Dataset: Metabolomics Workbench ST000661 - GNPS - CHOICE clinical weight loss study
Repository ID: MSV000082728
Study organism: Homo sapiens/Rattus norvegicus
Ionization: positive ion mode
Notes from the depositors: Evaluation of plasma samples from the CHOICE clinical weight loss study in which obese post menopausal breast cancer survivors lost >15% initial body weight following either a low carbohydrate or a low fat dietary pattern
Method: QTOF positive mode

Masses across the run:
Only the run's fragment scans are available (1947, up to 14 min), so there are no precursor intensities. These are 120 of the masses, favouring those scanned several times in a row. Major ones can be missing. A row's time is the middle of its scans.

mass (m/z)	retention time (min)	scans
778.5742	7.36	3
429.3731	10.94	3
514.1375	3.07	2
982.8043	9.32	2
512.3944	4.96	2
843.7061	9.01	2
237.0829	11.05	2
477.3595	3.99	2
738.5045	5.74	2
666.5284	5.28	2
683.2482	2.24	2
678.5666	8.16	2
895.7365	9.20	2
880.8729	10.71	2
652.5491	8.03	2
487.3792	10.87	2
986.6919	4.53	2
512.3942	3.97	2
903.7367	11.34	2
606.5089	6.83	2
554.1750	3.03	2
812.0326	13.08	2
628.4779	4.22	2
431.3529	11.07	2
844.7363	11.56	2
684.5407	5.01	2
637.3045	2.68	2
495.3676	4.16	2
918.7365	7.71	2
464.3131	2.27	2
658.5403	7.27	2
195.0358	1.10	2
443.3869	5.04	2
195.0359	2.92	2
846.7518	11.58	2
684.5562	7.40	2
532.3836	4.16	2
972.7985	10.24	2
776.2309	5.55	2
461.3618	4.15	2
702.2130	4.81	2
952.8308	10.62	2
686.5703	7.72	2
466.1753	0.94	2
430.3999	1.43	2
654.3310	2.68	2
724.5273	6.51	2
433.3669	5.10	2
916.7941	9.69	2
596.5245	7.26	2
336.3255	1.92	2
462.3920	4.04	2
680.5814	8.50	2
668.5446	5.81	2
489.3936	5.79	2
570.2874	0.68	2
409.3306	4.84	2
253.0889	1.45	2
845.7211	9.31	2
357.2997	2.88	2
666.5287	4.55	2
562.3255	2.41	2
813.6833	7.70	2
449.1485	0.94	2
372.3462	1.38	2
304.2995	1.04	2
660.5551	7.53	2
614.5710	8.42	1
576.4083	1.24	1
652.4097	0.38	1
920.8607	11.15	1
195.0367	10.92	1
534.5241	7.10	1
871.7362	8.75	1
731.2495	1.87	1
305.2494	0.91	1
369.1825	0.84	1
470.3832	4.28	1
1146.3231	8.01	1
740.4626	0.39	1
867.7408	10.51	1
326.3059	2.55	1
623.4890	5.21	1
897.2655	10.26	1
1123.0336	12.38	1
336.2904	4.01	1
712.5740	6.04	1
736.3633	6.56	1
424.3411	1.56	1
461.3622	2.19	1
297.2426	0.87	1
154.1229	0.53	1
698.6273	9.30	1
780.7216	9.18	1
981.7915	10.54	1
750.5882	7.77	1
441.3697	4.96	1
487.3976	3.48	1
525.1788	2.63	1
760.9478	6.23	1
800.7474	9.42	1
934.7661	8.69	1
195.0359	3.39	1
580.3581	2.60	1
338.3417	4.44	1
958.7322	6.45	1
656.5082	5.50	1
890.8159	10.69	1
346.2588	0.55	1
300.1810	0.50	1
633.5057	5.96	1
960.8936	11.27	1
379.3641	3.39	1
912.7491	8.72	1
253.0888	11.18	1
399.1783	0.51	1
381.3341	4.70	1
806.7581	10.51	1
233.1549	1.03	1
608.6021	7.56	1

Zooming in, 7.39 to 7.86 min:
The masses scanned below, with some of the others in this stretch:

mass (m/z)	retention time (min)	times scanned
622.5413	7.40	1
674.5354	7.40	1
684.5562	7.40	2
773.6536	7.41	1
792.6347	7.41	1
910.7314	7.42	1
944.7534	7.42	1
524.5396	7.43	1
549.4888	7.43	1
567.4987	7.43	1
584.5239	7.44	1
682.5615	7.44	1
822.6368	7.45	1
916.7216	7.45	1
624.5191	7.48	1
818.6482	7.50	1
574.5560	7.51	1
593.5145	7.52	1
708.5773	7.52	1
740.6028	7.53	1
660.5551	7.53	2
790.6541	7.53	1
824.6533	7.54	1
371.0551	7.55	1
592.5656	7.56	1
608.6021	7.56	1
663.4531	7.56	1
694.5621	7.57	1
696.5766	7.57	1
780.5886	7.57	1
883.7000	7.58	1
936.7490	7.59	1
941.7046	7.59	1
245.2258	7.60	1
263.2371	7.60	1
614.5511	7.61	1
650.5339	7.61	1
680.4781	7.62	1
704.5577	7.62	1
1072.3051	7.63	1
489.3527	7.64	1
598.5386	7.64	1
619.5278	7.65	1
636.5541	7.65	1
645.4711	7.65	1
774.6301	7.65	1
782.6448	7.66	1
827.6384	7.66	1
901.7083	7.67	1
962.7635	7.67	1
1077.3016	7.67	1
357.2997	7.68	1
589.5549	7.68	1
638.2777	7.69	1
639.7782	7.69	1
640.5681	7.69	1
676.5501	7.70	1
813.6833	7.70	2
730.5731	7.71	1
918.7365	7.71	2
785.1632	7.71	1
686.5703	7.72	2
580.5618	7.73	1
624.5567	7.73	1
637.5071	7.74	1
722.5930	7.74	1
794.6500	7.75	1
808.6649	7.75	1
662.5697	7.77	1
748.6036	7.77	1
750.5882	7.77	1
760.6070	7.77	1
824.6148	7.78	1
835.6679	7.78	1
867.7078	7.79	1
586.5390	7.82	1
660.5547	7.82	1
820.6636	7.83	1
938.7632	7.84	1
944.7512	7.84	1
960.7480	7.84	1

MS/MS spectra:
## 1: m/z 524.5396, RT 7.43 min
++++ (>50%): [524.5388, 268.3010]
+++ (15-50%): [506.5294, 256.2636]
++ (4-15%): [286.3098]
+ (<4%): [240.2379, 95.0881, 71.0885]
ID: Ranked ion formulas (unconfirmed): C34H70NO2+ 0.97. The first would be C34H69NO2 as [M+H]+. If C34H70NO2+: peaks explained: 506.5294 C34H68NO+, 286.3098 C18H40NO+, 268.3010 C18H38N+, 256.2636 C16H34NO+.

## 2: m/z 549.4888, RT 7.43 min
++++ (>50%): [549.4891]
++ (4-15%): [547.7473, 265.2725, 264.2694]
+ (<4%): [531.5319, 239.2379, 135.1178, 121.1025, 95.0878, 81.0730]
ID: Ion formula probably C35H65O4+. This spectrum alone may not be enough to confirm it.

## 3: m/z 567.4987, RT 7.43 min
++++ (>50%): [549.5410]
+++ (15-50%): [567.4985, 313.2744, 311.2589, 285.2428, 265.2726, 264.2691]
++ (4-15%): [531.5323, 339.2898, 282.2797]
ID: Ion formula C35H67O5+; adduct and structure open. Much of the strong signal is not assigned to this ion.

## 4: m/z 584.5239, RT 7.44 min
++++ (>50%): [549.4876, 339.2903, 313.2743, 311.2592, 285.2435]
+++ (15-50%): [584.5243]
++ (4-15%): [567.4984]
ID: Level 3: DG 32:1 | C35H66O5 | [M+NH4]+.
Fragment ions:
584.5243 = C35H70NO5+ precursor
567.4984 = C35H67O5+ (NH3 lost)
549.4876 = C35H65O4+ (H2O + NH3 lost)
339.2903 = C21H39O3+
313.2743 = C19H37O3+
311.2592 = C19H35O3+
285.2435 = C17H33O3+

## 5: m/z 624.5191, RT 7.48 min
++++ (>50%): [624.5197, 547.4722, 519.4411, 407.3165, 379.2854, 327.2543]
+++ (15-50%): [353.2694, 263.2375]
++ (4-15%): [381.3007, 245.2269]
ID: Likely formula C37H66O6 ([M+NH4]+, ion C37H70NO6+). Class: Glycerolipids.
Fragment ions:
624.5197 = C37H70NO6+ precursor
547.4722 = C35H63O4+ (C2H7NO2 lost)
519.4411 = C33H59O4+ (C4H11NO2 lost)
407.3165 = C25H43O4+
381.3007 = C23H41O4+
379.2854 = C23H39O4+
353.2694 = C21H37O4+
327.2543 = C19H35O4+
263.2375 = C18H31O+
245.2269 = C18H29+

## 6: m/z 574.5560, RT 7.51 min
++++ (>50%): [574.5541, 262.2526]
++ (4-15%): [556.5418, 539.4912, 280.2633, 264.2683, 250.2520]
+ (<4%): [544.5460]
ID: Ion formula probably C38H72NO2+. Another ion of the same compound would help confirm this.
Fragment ions:
574.5541 = C38H72NO2+ precursor
544.5460 = C37H70NO+ (CH2O lost)
280.2633 = C18H34NO+
264.2683 = C18H34N+
262.2526 = C18H32N+

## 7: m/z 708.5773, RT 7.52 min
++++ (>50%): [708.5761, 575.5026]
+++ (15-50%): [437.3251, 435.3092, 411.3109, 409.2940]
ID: Likely formula C42H74O7 ([M+NH4]+, ion C42H78NO7+).
Fragment ions:
708.5761 = C42H78NO7+ precursor
575.5026 = C37H67O4+ (C5H11NO3 lost)
437.3251 = C26H45O5+
411.3109 = C24H43O5+
409.2940 = C24H41O5+

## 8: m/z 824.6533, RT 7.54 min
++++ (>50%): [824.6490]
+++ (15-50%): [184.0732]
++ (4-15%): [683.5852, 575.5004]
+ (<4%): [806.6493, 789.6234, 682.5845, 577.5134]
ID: ether phosphatidylcholine; PC O-40:4; C48H90NO7P; [M+H]+.
Fragment ions:
824.6490 = C48H91NO7P+ precursor
184.0732 = C5H15NO4P+

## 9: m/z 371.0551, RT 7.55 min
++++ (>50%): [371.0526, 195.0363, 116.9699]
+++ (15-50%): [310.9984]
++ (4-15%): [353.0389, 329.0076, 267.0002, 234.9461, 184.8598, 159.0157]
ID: Likely metal adduct ion.

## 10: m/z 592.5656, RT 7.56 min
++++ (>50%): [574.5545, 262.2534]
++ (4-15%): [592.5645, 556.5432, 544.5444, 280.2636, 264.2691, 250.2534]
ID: A weak lead: Cer 38:2;O2, C38H73NO3, [M+H]+.
Fragment ions:
592.5645 = C38H74NO3+ precursor
574.5545 = C38H72NO2+ (H2O lost)
544.5444 = C37H70NO+ (CH4O2 lost)
280.2636 = C18H34NO+
264.2691 = C18H34N+
262.2534 = C18H32N+
250.2534 = C17H32N+

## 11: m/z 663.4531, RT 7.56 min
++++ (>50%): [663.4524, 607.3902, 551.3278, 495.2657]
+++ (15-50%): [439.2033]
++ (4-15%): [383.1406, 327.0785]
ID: C42H63O4P, seen as [M+H]+. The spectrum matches Tris(2,4-di-tert-butylphenyl)phosphate, CC(C)(C)c1ccc(OP(=O)(Oc2ccc(C(C)(C)C)cc2C(C)(C)C)Oc2ccc(C(C)(C)C)cc2C(C)(C)C)c(C(C)(C)C)c1 (MSI level 2). Class: Organic acids and derivatives / Organic phosphoric acids and derivatives.
Fragment ions:
663.4524 = C42H64O4P+ precursor
607.3902 = C38H56O4P+ (C4H8 lost)
551.3278 = C34H48O4P+ (C8H16 lost)
495.2657 = C30H40O4P+ (C12H24 lost)
439.2033 = C26H32O4P+
383.1406 = C22H24O4P+

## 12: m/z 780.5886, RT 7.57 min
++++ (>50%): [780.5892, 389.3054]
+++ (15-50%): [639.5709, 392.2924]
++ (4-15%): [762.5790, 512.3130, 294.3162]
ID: A weak lead: PE O-40:5, C45H82NO7P, [M+H]+.
Fragment ions:
780.5892 = C45H83NO7P+ precursor
762.5790 = C45H81NO6P+ (H2O lost)
639.5709 = C43H75O3+ (C2H8NO4P lost)
512.3130 = C27H47NO6P+
392.2924 = C20H43NO4P+
389.3054 = C25H41O3+
294.3162 = C20H40N+

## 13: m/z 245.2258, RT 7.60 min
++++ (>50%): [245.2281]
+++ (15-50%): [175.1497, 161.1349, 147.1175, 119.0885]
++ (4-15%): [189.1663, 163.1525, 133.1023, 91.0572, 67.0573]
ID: Ion formula C18H29+; adduct and structure open. Another ion of the same compound would help confirm this.

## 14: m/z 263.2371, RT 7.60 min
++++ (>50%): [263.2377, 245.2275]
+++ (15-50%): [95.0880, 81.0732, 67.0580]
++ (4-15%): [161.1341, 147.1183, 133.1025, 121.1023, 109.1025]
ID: Precursor loses H2O to 245.2275. Fragments with one fitting formula: 133.1025 C10H13+, 121.1023 C9H13+.

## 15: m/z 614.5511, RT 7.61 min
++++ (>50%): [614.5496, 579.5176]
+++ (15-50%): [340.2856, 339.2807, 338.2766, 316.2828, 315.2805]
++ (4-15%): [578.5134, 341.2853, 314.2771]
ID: Ion formula probably C38H73NNaO3+. Another ion of the same compound would help confirm this.

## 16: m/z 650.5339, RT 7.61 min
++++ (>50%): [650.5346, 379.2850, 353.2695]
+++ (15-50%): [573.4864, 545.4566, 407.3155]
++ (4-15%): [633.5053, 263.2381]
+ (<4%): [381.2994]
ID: Likely formula C39H68O6 ([M+NH4]+, ion C39H72NO6+). Class: Glycerolipids.
Fragment ions:
650.5346 = C39H72NO6+ precursor
573.4864 = C37H65O4+ (C2H7NO2 lost)
545.4566 = C35H61O4+ (C4H11NO2 lost)
407.3155 = C25H43O4+
381.2994 = C23H41O4+
379.2850 = C23H39O4+
353.2695 = C21H37O4+
263.2381 = C18H31O+

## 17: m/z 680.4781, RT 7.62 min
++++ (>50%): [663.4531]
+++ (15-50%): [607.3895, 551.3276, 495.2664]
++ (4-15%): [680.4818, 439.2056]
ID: Comes out with scan 11, and together they fit one molecule, C42H63O4P, as [M+H]+ there and [M+NH4]+ here. [M+NH4]+ of C42H63O4P, probably Tris(2,4-di-tert-butylphenyl)phosphate, CC(C)(C)c1ccc(OP(=O)(Oc2ccc(C(C)(C)C)cc2C(C)(C)C)Oc2ccc(C(C)(C)C)cc2C(C)(C)C)c(C(C)(C)C)c1.
Fragment ions:
680.4818 = C42H67NO4P+ precursor
663.4531 = C42H64O4P+ (NH3 lost)
607.3895 = C38H56O4P+ (C4H11N lost)
551.3276 = C34H48O4P+ (C8H19N lost)
495.2664 = C30H40O4P+ (C12H27N lost)
439.2056 = C26H32O4P+
Structure candidates for C42H63O4P [M+NH4]+, most likely first:
Tris(2,4-di-tert-butylphenyl)phosphate, CC(C)(C)c1ccc(OP(=O)(Oc2ccc(C(C)(C)C)cc2C(C)(C)C)Oc2ccc(C(C)(C)C)cc2C(C)(C)C)c(C(C)(C)C)c1: 73%
tris(3,5-ditert-butylphenyl) phosphate, CC(C)(C)c1cc(OP(=O)(Oc2cc(C(C)(C)C)cc(C(C)(C)C)c2)Oc2cc(C(C)(C)C)cc(C(C)(C)C)c2)cc(C(C)(C)C)c1: 4%
none of these: 23%

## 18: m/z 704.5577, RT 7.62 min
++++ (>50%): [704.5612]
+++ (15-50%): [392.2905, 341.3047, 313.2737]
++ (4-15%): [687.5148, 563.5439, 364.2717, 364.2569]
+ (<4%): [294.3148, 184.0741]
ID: Ion formula C39H79NO7P+; adduct and structure open.
Fragment ions:
704.5612 = C39H79NO7P+ precursor
563.5439 = C37H71O3+ (C2H8NO4P lost)
341.3047 = C21H41O3+
313.2737 = C19H37O3+
294.3148 = C20H40N+
184.0741 = C5H15NO4P+

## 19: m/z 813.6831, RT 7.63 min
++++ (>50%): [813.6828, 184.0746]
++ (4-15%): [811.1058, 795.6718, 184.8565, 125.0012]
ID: Level 3: SM 42:2;O2 | C47H93N2O6P | [M+H]+.
Fragment ions:
813.6828 = C47H94N2O6P+ precursor
795.6718 = C47H92N2O5P+ (H2O lost)
184.0746 = C5H15NO4P+

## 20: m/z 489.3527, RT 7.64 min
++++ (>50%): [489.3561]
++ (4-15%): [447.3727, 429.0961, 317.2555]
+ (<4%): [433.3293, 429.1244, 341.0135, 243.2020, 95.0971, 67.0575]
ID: Not annotated.

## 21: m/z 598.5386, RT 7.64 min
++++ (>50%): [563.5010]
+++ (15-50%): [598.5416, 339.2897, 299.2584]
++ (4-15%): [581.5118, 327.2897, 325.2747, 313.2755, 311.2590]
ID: Level 3: DG 15:0_18:1 | C36H68O5 | [M+NH4]+.
Fragment ions:
598.5416 = C36H72NO5+ precursor
339.2897 = C21H39O3+
327.2897 = C20H39O3+
325.2747 = C20H37O3+
313.2755 = C19H37O3+
311.2590 = C19H35O3+
299.2584 = C18H35O3+

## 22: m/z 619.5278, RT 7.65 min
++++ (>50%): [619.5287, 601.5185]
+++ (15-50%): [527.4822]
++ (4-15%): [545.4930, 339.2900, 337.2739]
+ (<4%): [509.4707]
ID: Likely formula C39H70O5 ([M+H]+, ion C39H71O5+).
Fragment ions:
619.5287 = C39H71O5+ precursor
601.5185 = C39H69O4+ (H2O lost)
545.4930 = C36H65O3+ (C3H6O2 lost)
527.4822 = C36H63O2+ (C3H8O3 lost)
509.4707 = C36H61O+
339.2900 = C21H39O3+
337.2739 = C21H37O3+

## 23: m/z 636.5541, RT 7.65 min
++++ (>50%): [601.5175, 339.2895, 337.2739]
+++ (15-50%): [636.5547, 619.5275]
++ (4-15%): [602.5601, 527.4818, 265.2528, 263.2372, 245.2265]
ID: Appears at about the same time as scan 22, and together they fit one molecule, C39H70O5, as [M+H]+ there and [M+NH4]+ here. [M+NH4]+ of DG 18:1_18:2, C39H70O5 (rule-based lipid annotation).
Fragment ions:
636.5547 = C39H74NO5+ precursor
601.5175 = C39H69O4+ (H2O + NH3 lost)
527.4818 = C36H63O2+
339.2895 = C21H39O3+
337.2739 = C21H37O3+
265.2528 = C18H33O+
263.2372 = C18H31O+
245.2265 = C18H29+

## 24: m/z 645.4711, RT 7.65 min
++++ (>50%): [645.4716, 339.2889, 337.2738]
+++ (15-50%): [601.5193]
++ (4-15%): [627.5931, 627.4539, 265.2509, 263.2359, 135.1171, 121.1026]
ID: Fragments with one fitting formula: 135.1171 C10H15+.

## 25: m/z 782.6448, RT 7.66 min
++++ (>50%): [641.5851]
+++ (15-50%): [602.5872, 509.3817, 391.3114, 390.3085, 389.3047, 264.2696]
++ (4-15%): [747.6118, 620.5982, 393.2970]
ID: Likely formula C46H87NO8 ([M+H]+, ion C46H88NO8+).
Fragment ions:
747.6118 = C46H83O7+ (H2O + NH3 lost)
641.5851 = C43H77O3+
620.5982 = C40H78NO3+ (C6H10O5 lost)
602.5872 = C40H76NO2+ (C6H12O6 lost)
391.3114 = C24H41NO3+•
389.3047 = C25H41O3+
264.2696 = C18H34N+

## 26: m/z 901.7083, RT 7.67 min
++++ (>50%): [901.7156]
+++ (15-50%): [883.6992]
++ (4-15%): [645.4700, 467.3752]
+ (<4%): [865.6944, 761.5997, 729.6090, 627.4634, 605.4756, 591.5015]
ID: Precursor loses H2O to 883.6992, 2 H2O to 865.6944.

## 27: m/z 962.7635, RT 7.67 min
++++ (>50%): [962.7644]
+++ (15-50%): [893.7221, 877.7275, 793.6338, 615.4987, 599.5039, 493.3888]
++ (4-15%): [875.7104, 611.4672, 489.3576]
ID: No confident match or formula.

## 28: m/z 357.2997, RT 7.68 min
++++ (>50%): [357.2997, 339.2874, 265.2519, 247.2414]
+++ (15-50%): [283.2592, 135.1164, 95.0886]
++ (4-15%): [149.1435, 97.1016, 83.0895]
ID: Ion formula C21H41O4+; adduct and structure open. A better scan would help confirm this.

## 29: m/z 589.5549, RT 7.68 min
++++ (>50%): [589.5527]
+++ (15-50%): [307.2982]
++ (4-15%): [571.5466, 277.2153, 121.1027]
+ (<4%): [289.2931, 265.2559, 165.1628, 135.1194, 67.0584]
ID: Precursor loses H2O to 571.5466.

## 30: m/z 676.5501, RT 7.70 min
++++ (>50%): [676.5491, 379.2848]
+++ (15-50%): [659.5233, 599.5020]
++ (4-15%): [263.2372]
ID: Ion formula probably C41H74NO6+.
Fragment ions:
676.5491 = C41H74NO6+ precursor
659.5233 = C41H71O6+ (NH3 lost)
599.5020 = C39H67O4+ (C2H7NO2 lost)
379.2848 = C23H39O4+
263.2372 = C18H31O+

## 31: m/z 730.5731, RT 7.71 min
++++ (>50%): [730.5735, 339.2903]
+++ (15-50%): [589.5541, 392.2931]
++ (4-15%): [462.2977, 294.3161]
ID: A weak lead: PE O-36:2, C41H80NO7P, [M+H]+.
Fragment ions:
730.5735 = C41H81NO7P+ precursor
589.5541 = C39H73O3+ (C2H8NO4P lost)
462.2977 = C23H45NO6P+
392.2931 = C20H43NO4P+
339.2903 = C21H39O3+
294.3161 = C20H40N+

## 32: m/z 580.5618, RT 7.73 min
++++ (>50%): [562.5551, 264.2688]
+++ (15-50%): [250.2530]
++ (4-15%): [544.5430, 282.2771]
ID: A weak lead: Cer 37:1;O2, C37H73NO3, [M+H]+.
Fragment ions:
562.5551 = C37H72NO2+ (H2O lost)
264.2688 = C18H34N+
250.2530 = C17H32N+

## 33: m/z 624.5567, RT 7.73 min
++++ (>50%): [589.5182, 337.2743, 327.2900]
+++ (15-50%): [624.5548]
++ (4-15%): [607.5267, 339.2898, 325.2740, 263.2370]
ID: The fragments point to diacylglycerol: DG 17:0_18:2, C38H70O5, [M+NH4]+.
Fragment ions:
624.5548 = C38H74NO5+ precursor
589.5182 = C38H69O4+ (H2O + NH3 lost)
339.2898 = C21H39O3+
337.2743 = C21H37O3+
327.2900 = C20H39O3+
325.2740 = C20H37O3+
263.2370 = C18H31O+

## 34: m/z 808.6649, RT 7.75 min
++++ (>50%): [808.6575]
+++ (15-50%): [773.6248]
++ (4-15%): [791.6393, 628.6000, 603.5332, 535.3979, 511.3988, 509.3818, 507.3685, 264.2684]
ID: Fragments are those of a hexosylceramide. Mass fits HexCer 18:1;O2/24:2, C48H89NO8, as [M+H]+.
Fragment ions:
791.6393 = C48H87O8+ (NH3 lost)
603.5332 = C39H71O4+
535.3979 = C32H55O6+
511.3988 = C30H55O6+
507.3685 = C30H51O6+
264.2684 = C18H34N+

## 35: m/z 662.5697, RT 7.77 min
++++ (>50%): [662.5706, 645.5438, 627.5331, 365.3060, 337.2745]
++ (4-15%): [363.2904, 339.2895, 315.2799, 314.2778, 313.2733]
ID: diacylglycerol; DG 18:2_20:2; C41H72O5; [M+NH4]+.
Fragment ions:
662.5706 = C41H76NO5+ precursor
645.5438 = C41H73O5+ (NH3 lost)
627.5331 = C41H71O4+ (H2O + NH3 lost)
365.3060 = C23H41O3+
363.2904 = C23H39O3+
339.2895 = C21H39O3+
337.2745 = C21H37O3+
313.2733 = C19H37O3+

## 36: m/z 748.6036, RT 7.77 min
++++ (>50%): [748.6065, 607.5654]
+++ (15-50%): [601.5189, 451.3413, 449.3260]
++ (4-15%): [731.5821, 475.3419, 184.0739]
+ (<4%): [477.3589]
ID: Ion formula probably C45H82NO7+.
Fragment ions:
748.6065 = C45H82NO7+ precursor
731.5821 = C45H79O7+ (NH3 lost)
607.5654 = C39H75O4+ (C6H7NO3 lost)
601.5189 = C39H69O4+ (C6H13NO3 lost)
477.3589 = C29H49O5+
475.3419 = C29H47O5+
451.3413 = C27H47O5+
449.3260 = C27H45O5+

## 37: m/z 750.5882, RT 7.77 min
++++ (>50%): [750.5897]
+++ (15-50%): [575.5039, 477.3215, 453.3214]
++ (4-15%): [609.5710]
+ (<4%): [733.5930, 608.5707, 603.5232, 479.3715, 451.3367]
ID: Ion formula probably C44H80NO8+.
Fragment ions:
750.5897 = C44H80NO8+ precursor
603.5232 = C35H71O7+ (C9H9NO lost)
575.5039 = C37H67O4+ (C7H13NO4 lost)
477.3215 = C28H45O6+
453.3214 = C26H45O6+

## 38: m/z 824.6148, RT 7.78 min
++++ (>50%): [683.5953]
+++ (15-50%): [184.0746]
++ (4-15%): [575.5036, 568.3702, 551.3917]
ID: Ion formula C47H87NO8P+; adduct and structure open.
Fragment ions:
683.5953 = C45H79O4+ (C2H8NO4P lost)
575.5036 = C37H67O4+
184.0746 = C5H15NO4P+

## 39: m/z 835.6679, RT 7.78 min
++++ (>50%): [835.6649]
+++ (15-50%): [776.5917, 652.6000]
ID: Appears at about the same time as scan 19, and together they fit one molecule, C47H93N2O6P, as [M+H]+ there and [M+Na]+ here. That would make the ion C47H93N2NaO6P+.
Fragment ions:
835.6649 = C47H93N2NaO6P+ precursor
776.5917 = C44H84NNaO6P+ (C3H9N lost)

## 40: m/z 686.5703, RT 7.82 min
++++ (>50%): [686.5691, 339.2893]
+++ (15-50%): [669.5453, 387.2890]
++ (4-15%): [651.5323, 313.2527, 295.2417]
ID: [M+NH4]+ of DG 18:1_22:5, C43H72O5 (rule-based lipid annotation).
Fragment ions:
686.5691 = C43H76NO5+ precursor
669.5453 = C43H73O5+ (NH3 lost)
387.2890 = C25H39O3+
339.2893 = C21H39O3+
313.2527 = C22H33O+
295.2417 = C22H31+

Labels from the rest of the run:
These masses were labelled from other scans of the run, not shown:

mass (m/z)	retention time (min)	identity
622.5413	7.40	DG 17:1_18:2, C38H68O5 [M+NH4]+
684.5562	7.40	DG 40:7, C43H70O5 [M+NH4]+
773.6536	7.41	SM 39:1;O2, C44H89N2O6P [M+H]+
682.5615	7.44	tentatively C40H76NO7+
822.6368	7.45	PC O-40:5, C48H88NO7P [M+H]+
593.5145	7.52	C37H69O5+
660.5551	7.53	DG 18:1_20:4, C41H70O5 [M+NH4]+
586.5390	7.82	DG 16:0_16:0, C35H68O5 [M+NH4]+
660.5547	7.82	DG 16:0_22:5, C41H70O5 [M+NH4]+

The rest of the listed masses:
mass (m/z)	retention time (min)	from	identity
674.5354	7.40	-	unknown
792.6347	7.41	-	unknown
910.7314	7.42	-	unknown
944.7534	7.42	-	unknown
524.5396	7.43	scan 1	unknown
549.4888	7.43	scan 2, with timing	probably [M+H-H2O]+ of the molecule that gives 584.5239 (DG 32:1)
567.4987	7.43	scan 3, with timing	probably [M+H]+ of the molecule that gives 584.5239 (DG 32:1)
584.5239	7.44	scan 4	DG 32:1, C35H66O5 [M+NH4]+
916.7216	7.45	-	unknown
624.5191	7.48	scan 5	probably C37H66O6 [M+NH4]+
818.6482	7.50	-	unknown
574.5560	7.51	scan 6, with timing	probably [M+H-H2O]+ of the molecule that gives 592.5656 (tentatively Cer 38:2;O2)
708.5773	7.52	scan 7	probably C42H74O7 [M+NH4]+
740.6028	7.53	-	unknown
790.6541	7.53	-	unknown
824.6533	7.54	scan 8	PC O-40:4, C48H90NO7P [M+H]+
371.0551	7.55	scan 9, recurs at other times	probably a metal adduct ion (perhaps background, or a peak's tail)
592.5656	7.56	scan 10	tentatively Cer 38:2;O2, C38H73NO3 [M+H]+
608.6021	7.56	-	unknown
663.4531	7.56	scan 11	putatively Tris(2,4-di-tert-butylphenyl)phosphate, C42H63O4P [M+H]+, usually a lab contaminant
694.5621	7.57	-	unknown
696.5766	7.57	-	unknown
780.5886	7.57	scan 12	tentatively PE O-40:5, C45H82NO7P [M+H]+
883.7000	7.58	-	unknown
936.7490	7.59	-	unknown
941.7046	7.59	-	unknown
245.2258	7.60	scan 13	probably C18H29+
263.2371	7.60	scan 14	unknown
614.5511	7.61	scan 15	tentatively C38H73NNaO3+
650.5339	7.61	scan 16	probably C39H68O6 [M+NH4]+
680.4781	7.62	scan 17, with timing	probably [M+NH4]+ of the molecule that gives 663.4531 (putatively Tris(2,4-di-tert-butylphenyl)phosphate), usually a lab contaminant
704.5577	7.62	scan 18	C39H79NO7P+
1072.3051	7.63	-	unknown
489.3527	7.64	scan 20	unknown
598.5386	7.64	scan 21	DG 15:0_18:1, C36H68O5 [M+NH4]+
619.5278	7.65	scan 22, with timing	probably [M+H]+ of the molecule that gives 636.5541 (DG 18:1_18:2)
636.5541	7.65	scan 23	DG 18:1_18:2, C39H70O5 [M+NH4]+
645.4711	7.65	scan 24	unknown
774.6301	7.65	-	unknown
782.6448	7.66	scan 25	probably C46H87NO8 [M+H]+
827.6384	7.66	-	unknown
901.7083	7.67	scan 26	unknown
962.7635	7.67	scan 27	unknown
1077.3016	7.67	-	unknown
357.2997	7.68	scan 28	probably C21H41O4+
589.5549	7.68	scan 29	unknown
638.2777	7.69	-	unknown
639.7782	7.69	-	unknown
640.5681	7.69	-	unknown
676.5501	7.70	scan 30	tentatively C41H74NO6+
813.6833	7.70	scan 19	SM 42:2;O2, C47H93N2O6P [M+H]+
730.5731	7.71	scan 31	tentatively PE O-36:2, C41H80NO7P [M+H]+
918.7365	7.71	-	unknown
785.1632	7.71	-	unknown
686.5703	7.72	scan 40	DG 18:1_22:5, C43H72O5 [M+NH4]+
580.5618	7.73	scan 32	tentatively Cer 37:1;O2, C37H73NO3 [M+H]+
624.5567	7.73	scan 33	DG 17:0_18:2, C38H70O5 [M+NH4]+
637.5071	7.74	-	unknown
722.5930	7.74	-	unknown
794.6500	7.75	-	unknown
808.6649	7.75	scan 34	HexCer 18:1;O2/24:2, C48H89NO8 [M+H]+
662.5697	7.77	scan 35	DG 18:2_20:2, C41H72O5 [M+NH4]+
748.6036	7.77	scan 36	tentatively C45H82NO7+
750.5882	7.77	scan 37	tentatively C44H80NO8+
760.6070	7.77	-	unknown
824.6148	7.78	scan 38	C47H87NO8P+
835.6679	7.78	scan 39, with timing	probably [M+Na]+ of the molecule that gives 813.6833 (SM 42:2;O2)
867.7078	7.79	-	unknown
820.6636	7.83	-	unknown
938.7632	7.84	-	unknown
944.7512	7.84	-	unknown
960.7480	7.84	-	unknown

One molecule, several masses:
- At 7.44 min, 3 masses probably come from one molecule, DG 32:1 (C35H66O5): 584.5239 [M+NH4]+, 567.4987 [M+H]+ and 549.4888 [M+H-H2O]+.
- At 7.56 min, 2 masses probably come from one molecule, tentatively Cer 38:2;O2 (C38H73NO3): 592.5656 [M+H]+ and 574.5560 [M+H-H2O]+.
- At 7.56 min, 2 masses probably come from one molecule, putatively Tris(2,4-di-tert-butylphenyl)phosphate (C42H63O4P), usually a lab contaminant: 663.4531 [M+H]+ and 680.4781 [M+NH4]+.
- At 7.65 min, 2 masses probably come from one molecule, DG 18:1_18:2 (C39H70O5): 636.5541 [M+NH4]+ and 619.5278 [M+H]+.
- At 7.70 min, 2 masses probably come from one molecule, SM 42:2;O2 (C47H93N2O6P): 813.6833 [M+H]+ and 835.6679 [M+Na]+.